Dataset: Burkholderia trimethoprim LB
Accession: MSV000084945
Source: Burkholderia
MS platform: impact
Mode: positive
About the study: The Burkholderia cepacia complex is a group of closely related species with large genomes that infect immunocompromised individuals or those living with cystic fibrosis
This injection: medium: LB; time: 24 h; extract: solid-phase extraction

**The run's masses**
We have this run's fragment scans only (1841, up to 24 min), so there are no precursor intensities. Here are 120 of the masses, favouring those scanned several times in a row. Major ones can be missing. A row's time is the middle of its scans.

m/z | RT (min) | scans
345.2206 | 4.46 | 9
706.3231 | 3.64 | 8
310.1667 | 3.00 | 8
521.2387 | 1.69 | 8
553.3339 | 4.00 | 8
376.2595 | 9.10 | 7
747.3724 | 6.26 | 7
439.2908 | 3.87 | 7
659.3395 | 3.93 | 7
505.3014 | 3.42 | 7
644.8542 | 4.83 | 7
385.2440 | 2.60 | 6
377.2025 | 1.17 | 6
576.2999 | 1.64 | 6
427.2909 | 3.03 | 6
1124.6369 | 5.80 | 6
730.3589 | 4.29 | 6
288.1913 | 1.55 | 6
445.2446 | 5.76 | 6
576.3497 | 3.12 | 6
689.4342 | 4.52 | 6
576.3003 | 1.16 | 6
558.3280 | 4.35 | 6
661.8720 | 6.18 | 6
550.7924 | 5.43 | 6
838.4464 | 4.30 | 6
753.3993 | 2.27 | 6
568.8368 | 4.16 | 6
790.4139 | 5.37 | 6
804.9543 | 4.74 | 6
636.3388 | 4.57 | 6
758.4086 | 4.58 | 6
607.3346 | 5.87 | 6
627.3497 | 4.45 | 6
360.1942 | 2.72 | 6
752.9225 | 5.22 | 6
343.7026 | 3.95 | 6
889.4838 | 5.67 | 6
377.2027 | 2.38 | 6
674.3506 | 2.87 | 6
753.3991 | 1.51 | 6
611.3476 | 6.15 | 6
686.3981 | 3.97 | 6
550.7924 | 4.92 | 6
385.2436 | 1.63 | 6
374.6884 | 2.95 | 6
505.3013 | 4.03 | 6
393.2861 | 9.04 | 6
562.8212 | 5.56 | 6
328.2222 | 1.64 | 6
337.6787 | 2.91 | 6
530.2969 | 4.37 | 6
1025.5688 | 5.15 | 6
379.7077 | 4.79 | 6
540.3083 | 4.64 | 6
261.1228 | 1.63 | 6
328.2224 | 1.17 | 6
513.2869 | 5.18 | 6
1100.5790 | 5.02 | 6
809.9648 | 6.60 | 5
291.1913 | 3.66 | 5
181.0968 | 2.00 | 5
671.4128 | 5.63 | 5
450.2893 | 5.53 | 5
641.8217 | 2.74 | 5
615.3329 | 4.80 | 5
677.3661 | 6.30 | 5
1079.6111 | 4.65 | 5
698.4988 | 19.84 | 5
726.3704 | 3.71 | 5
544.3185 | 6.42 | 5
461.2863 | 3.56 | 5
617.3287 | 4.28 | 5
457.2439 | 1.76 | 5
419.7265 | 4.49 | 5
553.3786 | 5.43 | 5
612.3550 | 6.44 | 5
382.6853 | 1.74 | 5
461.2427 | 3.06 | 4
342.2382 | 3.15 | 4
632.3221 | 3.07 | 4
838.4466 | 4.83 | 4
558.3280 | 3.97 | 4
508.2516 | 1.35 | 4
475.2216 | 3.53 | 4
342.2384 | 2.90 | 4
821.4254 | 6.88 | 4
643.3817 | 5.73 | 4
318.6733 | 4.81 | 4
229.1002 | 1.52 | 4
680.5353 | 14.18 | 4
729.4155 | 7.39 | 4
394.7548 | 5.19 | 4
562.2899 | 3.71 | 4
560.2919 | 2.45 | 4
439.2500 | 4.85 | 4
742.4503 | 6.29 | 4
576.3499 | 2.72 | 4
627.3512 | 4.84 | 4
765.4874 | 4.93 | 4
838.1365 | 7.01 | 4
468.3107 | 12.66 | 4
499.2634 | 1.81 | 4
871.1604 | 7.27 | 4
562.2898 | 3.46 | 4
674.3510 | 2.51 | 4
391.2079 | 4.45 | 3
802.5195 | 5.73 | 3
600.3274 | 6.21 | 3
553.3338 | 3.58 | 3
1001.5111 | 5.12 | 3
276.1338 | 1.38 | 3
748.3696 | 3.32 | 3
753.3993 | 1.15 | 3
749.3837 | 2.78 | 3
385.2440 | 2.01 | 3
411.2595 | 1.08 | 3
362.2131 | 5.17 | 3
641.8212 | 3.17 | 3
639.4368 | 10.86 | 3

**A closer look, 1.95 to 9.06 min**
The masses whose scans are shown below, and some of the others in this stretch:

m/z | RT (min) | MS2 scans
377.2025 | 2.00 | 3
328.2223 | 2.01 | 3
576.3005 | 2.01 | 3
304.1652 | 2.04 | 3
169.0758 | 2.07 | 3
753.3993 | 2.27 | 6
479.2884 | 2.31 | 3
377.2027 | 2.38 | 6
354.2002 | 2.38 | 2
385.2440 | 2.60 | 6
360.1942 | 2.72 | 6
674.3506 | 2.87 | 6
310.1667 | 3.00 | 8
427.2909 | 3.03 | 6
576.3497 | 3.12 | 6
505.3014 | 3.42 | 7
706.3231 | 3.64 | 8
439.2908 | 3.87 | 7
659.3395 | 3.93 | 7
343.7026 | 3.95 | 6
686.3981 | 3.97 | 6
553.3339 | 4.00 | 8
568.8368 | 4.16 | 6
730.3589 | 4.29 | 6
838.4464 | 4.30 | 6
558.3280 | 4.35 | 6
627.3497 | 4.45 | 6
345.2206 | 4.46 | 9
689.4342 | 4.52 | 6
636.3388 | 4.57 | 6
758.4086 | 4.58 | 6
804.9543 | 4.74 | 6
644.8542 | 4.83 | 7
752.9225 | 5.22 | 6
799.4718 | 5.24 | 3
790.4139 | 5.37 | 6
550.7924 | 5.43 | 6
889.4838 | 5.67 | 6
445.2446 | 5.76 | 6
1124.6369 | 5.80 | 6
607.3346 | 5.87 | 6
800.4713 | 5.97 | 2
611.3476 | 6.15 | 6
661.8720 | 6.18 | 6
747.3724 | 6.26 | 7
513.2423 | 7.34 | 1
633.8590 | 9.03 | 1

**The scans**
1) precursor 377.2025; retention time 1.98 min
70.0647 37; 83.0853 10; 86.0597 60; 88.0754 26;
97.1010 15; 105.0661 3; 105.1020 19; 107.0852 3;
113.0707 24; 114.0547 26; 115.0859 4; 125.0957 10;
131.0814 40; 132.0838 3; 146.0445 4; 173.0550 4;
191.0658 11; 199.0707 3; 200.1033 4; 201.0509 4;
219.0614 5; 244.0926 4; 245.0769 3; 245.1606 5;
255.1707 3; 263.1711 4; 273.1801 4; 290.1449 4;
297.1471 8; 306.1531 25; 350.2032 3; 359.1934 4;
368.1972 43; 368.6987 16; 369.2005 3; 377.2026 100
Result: Fragments with one fitting formula: 114.0547 C5H8NO2+, 113.0707 C5H9N2O+, 88.0754 C4H10NO+, 86.0597 C4H8NO+, 70.0647 C4H8N+.

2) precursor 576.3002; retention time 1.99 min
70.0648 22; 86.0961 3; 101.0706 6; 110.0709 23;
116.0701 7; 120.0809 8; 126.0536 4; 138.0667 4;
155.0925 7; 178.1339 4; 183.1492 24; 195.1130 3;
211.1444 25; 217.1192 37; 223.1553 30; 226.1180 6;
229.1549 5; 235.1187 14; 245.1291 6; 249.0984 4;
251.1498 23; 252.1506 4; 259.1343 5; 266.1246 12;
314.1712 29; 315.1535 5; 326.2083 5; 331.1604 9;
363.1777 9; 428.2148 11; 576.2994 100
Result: Fragments with one fitting formula: 116.0701 C5H10NO2+, 110.0709 C5H8N3+, 101.0706 C4H9N2O+, 86.0961 C5H12N+, 70.0648 C4H8N+.

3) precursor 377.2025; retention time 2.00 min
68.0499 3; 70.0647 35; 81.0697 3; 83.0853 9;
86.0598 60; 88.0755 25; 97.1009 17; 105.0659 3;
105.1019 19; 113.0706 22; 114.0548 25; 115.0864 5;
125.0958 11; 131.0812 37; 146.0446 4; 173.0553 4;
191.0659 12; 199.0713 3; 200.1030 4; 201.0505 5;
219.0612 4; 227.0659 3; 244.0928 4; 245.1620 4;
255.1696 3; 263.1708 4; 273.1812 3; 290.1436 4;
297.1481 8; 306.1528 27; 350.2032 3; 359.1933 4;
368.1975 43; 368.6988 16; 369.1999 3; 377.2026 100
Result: Fragments with one fitting formula: 131.0812 C5H11N2O2+, 114.0548 C5H8NO2+, 88.0755 C4H10NO+, 86.0598 C4H8NO+, 70.0647 C4H8N+.

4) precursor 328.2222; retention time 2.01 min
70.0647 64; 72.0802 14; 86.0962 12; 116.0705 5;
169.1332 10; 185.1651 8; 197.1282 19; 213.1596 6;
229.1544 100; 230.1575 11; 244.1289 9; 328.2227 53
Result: [M+H]+ of C16H29N3O4; a weak lead is Diprotin B, CC(C)CC(NC(=O)C1CCCN1C(=O)C(N)C(C)C)C(=O)O or something close to it. Estimated probability 0.52. Likely class: Carboxylic acids and derivatives.
Ranked candidates for C16H29N3O4 [M+H]+: Diprotin B, CC(C)CC(NC(=O)C1CCCN1C(=O)C(N)C(C)C)C(=O)O (0.30); CCC(C)C(NC(=O)C1CCCN1C(=O)C(N)C(C)C)C(=O)O (0.11); other (0.59)

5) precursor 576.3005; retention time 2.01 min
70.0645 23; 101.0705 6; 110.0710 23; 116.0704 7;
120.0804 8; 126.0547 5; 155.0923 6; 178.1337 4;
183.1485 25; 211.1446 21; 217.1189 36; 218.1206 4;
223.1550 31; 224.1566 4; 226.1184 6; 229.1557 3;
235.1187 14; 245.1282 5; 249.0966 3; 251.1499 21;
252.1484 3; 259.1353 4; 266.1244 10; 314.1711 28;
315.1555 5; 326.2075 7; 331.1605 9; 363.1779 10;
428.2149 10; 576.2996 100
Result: Ion formula probably C23H42N7O10+. The call may need more than this one scan. Estimated probability 0.54.

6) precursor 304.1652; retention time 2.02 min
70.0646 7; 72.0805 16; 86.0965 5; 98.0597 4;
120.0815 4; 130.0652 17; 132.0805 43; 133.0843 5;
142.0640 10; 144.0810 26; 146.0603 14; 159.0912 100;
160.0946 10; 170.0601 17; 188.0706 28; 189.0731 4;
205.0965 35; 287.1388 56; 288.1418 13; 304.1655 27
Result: Losses from the precursor: NH3 to 287.1388. [M+H]+ of C16H21N3O3; a weak lead is tryptophylvaline, CC(C)C(NC(=O)C(N)Cc1c[nH]c2ccccc12)C(=O)O or something close to it. Estimated probability 0.56.

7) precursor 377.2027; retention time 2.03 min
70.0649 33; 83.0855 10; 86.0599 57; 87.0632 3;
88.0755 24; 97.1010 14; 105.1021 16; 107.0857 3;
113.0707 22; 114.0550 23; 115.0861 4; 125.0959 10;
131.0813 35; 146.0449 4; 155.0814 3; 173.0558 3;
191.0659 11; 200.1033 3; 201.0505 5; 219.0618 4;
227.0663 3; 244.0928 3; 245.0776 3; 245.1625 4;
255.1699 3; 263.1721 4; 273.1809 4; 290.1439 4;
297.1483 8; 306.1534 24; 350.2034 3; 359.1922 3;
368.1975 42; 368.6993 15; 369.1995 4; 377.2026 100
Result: Fragments with one fitting formula: 131.0813 C5H11N2O2+, 114.0550 C5H8NO2+, 88.0755 C4H10NO+, 86.0599 C4H8NO+, 70.0649 C4H8N+.

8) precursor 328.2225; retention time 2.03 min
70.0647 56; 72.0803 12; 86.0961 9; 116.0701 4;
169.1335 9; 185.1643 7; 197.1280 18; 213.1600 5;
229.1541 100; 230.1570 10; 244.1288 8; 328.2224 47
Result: [M+H]+ of C16H29N3O4; a weak lead is Diprotin B, CC(C)CC(NC(=O)C1CCCN1C(=O)C(N)C(C)C)C(=O)O or something close to it. Estimated probability 0.52.
Ranked candidates for C16H29N3O4 [M+H]+: Diprotin B, CC(C)CC(NC(=O)C1CCCN1C(=O)C(N)C(C)C)C(=O)O (0.30); CCC(C)C(NC(=O)C1CCCN1C(=O)C(N)C(C)C)C(=O)O (0.11); other (0.59)

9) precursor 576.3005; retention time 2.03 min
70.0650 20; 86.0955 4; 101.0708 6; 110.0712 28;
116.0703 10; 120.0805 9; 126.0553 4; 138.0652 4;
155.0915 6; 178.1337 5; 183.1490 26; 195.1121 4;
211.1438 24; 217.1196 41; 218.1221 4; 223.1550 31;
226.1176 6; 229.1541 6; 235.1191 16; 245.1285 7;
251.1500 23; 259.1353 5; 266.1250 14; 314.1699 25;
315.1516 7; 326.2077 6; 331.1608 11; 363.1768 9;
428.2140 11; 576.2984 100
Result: Fragments with one fitting formula: 126.0553 C6H8NO2+, 116.0703 C5H10NO2+, 101.0708 C4H9N2O+, 86.0955 C5H12N+, 70.0650 C4H8N+.

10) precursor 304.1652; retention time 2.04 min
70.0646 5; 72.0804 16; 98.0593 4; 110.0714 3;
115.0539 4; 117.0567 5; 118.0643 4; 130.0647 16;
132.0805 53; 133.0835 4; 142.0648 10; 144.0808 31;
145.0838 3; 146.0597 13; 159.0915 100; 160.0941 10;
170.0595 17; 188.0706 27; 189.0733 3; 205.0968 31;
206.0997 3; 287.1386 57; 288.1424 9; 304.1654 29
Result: Losses from the precursor: NH3 to 287.1386. [M+H]+ of C16H21N3O3; a weak lead is tryptophylvaline, CC(C)C(NC(=O)C(N)Cc1c[nH]c2ccccc12)C(=O)O or something close to it. Estimated probability 0.57. Likely class: Carboxylic acids and derivatives.

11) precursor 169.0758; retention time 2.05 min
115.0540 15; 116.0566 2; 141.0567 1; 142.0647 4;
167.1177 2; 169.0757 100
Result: Losses from the precursor: HCN to 142.0647. [M+H]+ of C11H8N2; best candidate, uncertain: Norharman, c1ccc2c(c1)[nH]c1cnccc12. Estimated probability 0.55. Likely class: Indoles and derivatives.
Ranked candidates for C11H8N2 [M+H]+: Norharman, c1ccc2c(c1)[nH]c1cnccc12 (0.55); 5-Carboline, c1ccc2c(c1)[nH]c1ccncc12 (0.04); other (0.41)

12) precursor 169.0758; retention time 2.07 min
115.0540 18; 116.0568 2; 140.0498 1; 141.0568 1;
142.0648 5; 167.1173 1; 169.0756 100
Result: Losses from the precursor: HCN to 142.0648. [M+H]+ of C11H8N2; best candidate, uncertain: Norharman, c1ccc2c(c1)[nH]c1cnccc12. Estimated probability 0.54.
Ranked candidates for C11H8N2 [M+H]+: Norharman, c1ccc2c(c1)[nH]c1cnccc12 (0.54); 5-Carboline, c1ccc2c(c1)[nH]c1ccncc12 (0.04); other (0.42)

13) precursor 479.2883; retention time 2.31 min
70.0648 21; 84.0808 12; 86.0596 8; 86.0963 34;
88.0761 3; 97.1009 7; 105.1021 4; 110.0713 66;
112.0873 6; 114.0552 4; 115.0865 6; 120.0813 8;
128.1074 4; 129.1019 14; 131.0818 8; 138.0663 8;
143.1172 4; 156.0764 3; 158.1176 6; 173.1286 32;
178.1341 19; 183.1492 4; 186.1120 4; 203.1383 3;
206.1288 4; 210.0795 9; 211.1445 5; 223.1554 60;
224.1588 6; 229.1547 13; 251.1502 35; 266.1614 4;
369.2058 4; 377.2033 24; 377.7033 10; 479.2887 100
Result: Fragments with one fitting formula: 97.1009 C7H13+, 86.0963 C5H12N+, 86.0596 C4H8NO+, 84.0808 C5H10N+, 70.0648 C4H8N+.

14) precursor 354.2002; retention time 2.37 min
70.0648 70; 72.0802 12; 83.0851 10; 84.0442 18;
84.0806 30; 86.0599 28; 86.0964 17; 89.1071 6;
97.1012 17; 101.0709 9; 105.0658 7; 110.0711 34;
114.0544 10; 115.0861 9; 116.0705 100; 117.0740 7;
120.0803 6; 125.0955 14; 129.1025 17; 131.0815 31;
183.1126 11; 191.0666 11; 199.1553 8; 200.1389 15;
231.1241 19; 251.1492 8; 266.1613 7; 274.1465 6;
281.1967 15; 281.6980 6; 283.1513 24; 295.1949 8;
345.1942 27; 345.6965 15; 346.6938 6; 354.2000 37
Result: Likely formula C15H29N3O5 ([M+Na]+, ion C15H29N3NaO5+). Another ion of the same compound would help confirm this. Estimated probability 0.75.

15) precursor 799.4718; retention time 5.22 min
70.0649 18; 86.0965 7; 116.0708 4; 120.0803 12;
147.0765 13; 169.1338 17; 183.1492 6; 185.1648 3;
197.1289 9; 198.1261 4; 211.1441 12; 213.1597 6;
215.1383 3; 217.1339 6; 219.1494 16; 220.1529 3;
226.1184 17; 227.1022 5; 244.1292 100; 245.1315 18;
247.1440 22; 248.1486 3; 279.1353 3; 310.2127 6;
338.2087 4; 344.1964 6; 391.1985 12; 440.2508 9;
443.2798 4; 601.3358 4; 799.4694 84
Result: Likely formula C40H62N8O9 ([M+H]+, ion C40H63N8O9+). Estimated probability 0.86. Likely class: Carboxylic acids and derivatives.

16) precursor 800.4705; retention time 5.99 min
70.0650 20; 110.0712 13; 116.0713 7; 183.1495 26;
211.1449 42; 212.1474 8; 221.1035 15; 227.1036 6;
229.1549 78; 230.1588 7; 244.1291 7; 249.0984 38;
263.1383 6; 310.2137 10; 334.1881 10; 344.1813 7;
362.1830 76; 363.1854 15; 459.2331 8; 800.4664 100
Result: Fragments with one fitting formula: 116.0713 C5H10NO2+, 70.0650 C4H8N+.

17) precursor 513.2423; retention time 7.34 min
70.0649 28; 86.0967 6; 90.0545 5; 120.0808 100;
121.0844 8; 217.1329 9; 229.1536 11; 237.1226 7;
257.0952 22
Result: Fragments with one fitting formula: 90.0545 C3H8NO2+, 86.0967 C5H12N+, 70.0649 C4H8N+.

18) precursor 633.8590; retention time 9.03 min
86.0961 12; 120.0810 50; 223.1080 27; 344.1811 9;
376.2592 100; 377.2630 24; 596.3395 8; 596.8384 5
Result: Fragments with one fitting formula: 86.0961 C5H12N+.

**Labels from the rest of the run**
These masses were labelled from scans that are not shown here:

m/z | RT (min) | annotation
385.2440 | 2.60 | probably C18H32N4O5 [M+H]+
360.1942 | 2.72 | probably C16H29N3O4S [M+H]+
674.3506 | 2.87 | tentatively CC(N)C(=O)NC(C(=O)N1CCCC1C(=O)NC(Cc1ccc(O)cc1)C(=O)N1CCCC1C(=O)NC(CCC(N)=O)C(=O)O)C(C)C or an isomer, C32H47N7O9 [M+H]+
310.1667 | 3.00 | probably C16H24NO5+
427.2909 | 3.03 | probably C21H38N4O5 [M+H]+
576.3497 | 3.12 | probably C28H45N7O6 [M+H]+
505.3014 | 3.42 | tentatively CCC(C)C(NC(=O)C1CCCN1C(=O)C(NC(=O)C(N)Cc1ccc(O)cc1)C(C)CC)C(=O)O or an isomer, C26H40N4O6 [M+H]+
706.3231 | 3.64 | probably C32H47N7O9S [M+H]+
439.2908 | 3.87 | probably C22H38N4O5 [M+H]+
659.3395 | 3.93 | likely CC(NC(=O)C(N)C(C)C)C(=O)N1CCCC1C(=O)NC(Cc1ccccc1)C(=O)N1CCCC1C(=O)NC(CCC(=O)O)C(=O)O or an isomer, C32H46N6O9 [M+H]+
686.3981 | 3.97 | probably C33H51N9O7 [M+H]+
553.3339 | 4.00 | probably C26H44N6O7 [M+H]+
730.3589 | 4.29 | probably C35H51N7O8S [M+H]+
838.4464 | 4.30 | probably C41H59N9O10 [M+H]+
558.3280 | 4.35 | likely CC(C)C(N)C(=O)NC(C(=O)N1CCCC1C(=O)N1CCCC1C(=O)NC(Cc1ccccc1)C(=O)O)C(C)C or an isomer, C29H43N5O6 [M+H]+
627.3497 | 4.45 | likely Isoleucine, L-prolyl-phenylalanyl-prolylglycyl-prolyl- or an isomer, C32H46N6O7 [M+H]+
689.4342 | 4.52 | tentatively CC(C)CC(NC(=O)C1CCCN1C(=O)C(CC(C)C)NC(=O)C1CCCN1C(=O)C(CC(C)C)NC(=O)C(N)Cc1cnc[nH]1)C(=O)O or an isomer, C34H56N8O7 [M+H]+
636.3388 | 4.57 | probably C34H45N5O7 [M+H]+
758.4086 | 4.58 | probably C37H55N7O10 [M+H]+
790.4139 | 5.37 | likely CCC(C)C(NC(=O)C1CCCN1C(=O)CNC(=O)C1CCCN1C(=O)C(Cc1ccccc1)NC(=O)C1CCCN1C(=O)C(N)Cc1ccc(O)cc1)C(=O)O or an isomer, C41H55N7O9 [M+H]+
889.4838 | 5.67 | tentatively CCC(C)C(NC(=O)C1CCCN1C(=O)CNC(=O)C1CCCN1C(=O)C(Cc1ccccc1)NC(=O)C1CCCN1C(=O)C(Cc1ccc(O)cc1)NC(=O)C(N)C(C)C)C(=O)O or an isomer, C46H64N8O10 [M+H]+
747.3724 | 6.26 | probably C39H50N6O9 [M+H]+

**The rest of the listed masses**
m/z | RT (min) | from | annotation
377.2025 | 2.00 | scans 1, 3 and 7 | no label
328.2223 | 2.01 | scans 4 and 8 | tentatively Diprotin B or an isomer, C16H29N3O4 [M+H]+
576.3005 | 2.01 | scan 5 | tentatively C23H42N7O10+
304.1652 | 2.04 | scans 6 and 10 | tentatively tryptophylvaline or an isomer, C16H21N3O3 [M+H]+
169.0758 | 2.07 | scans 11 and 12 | tentatively Norharman, C11H8N2 [M+H]+
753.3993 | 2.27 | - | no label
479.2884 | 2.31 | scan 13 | no label
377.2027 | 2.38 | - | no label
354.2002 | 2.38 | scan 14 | probably C15H29N3O5 [M+Na]+
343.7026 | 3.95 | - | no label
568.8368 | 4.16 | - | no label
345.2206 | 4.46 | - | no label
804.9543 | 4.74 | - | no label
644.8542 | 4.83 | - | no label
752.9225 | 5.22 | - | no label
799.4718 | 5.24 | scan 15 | probably C40H62N8O9 [M+H]+
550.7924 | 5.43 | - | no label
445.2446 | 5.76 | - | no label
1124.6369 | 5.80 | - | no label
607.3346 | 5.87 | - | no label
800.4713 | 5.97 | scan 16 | no label
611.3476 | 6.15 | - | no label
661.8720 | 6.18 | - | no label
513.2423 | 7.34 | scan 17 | no label
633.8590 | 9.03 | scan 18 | no label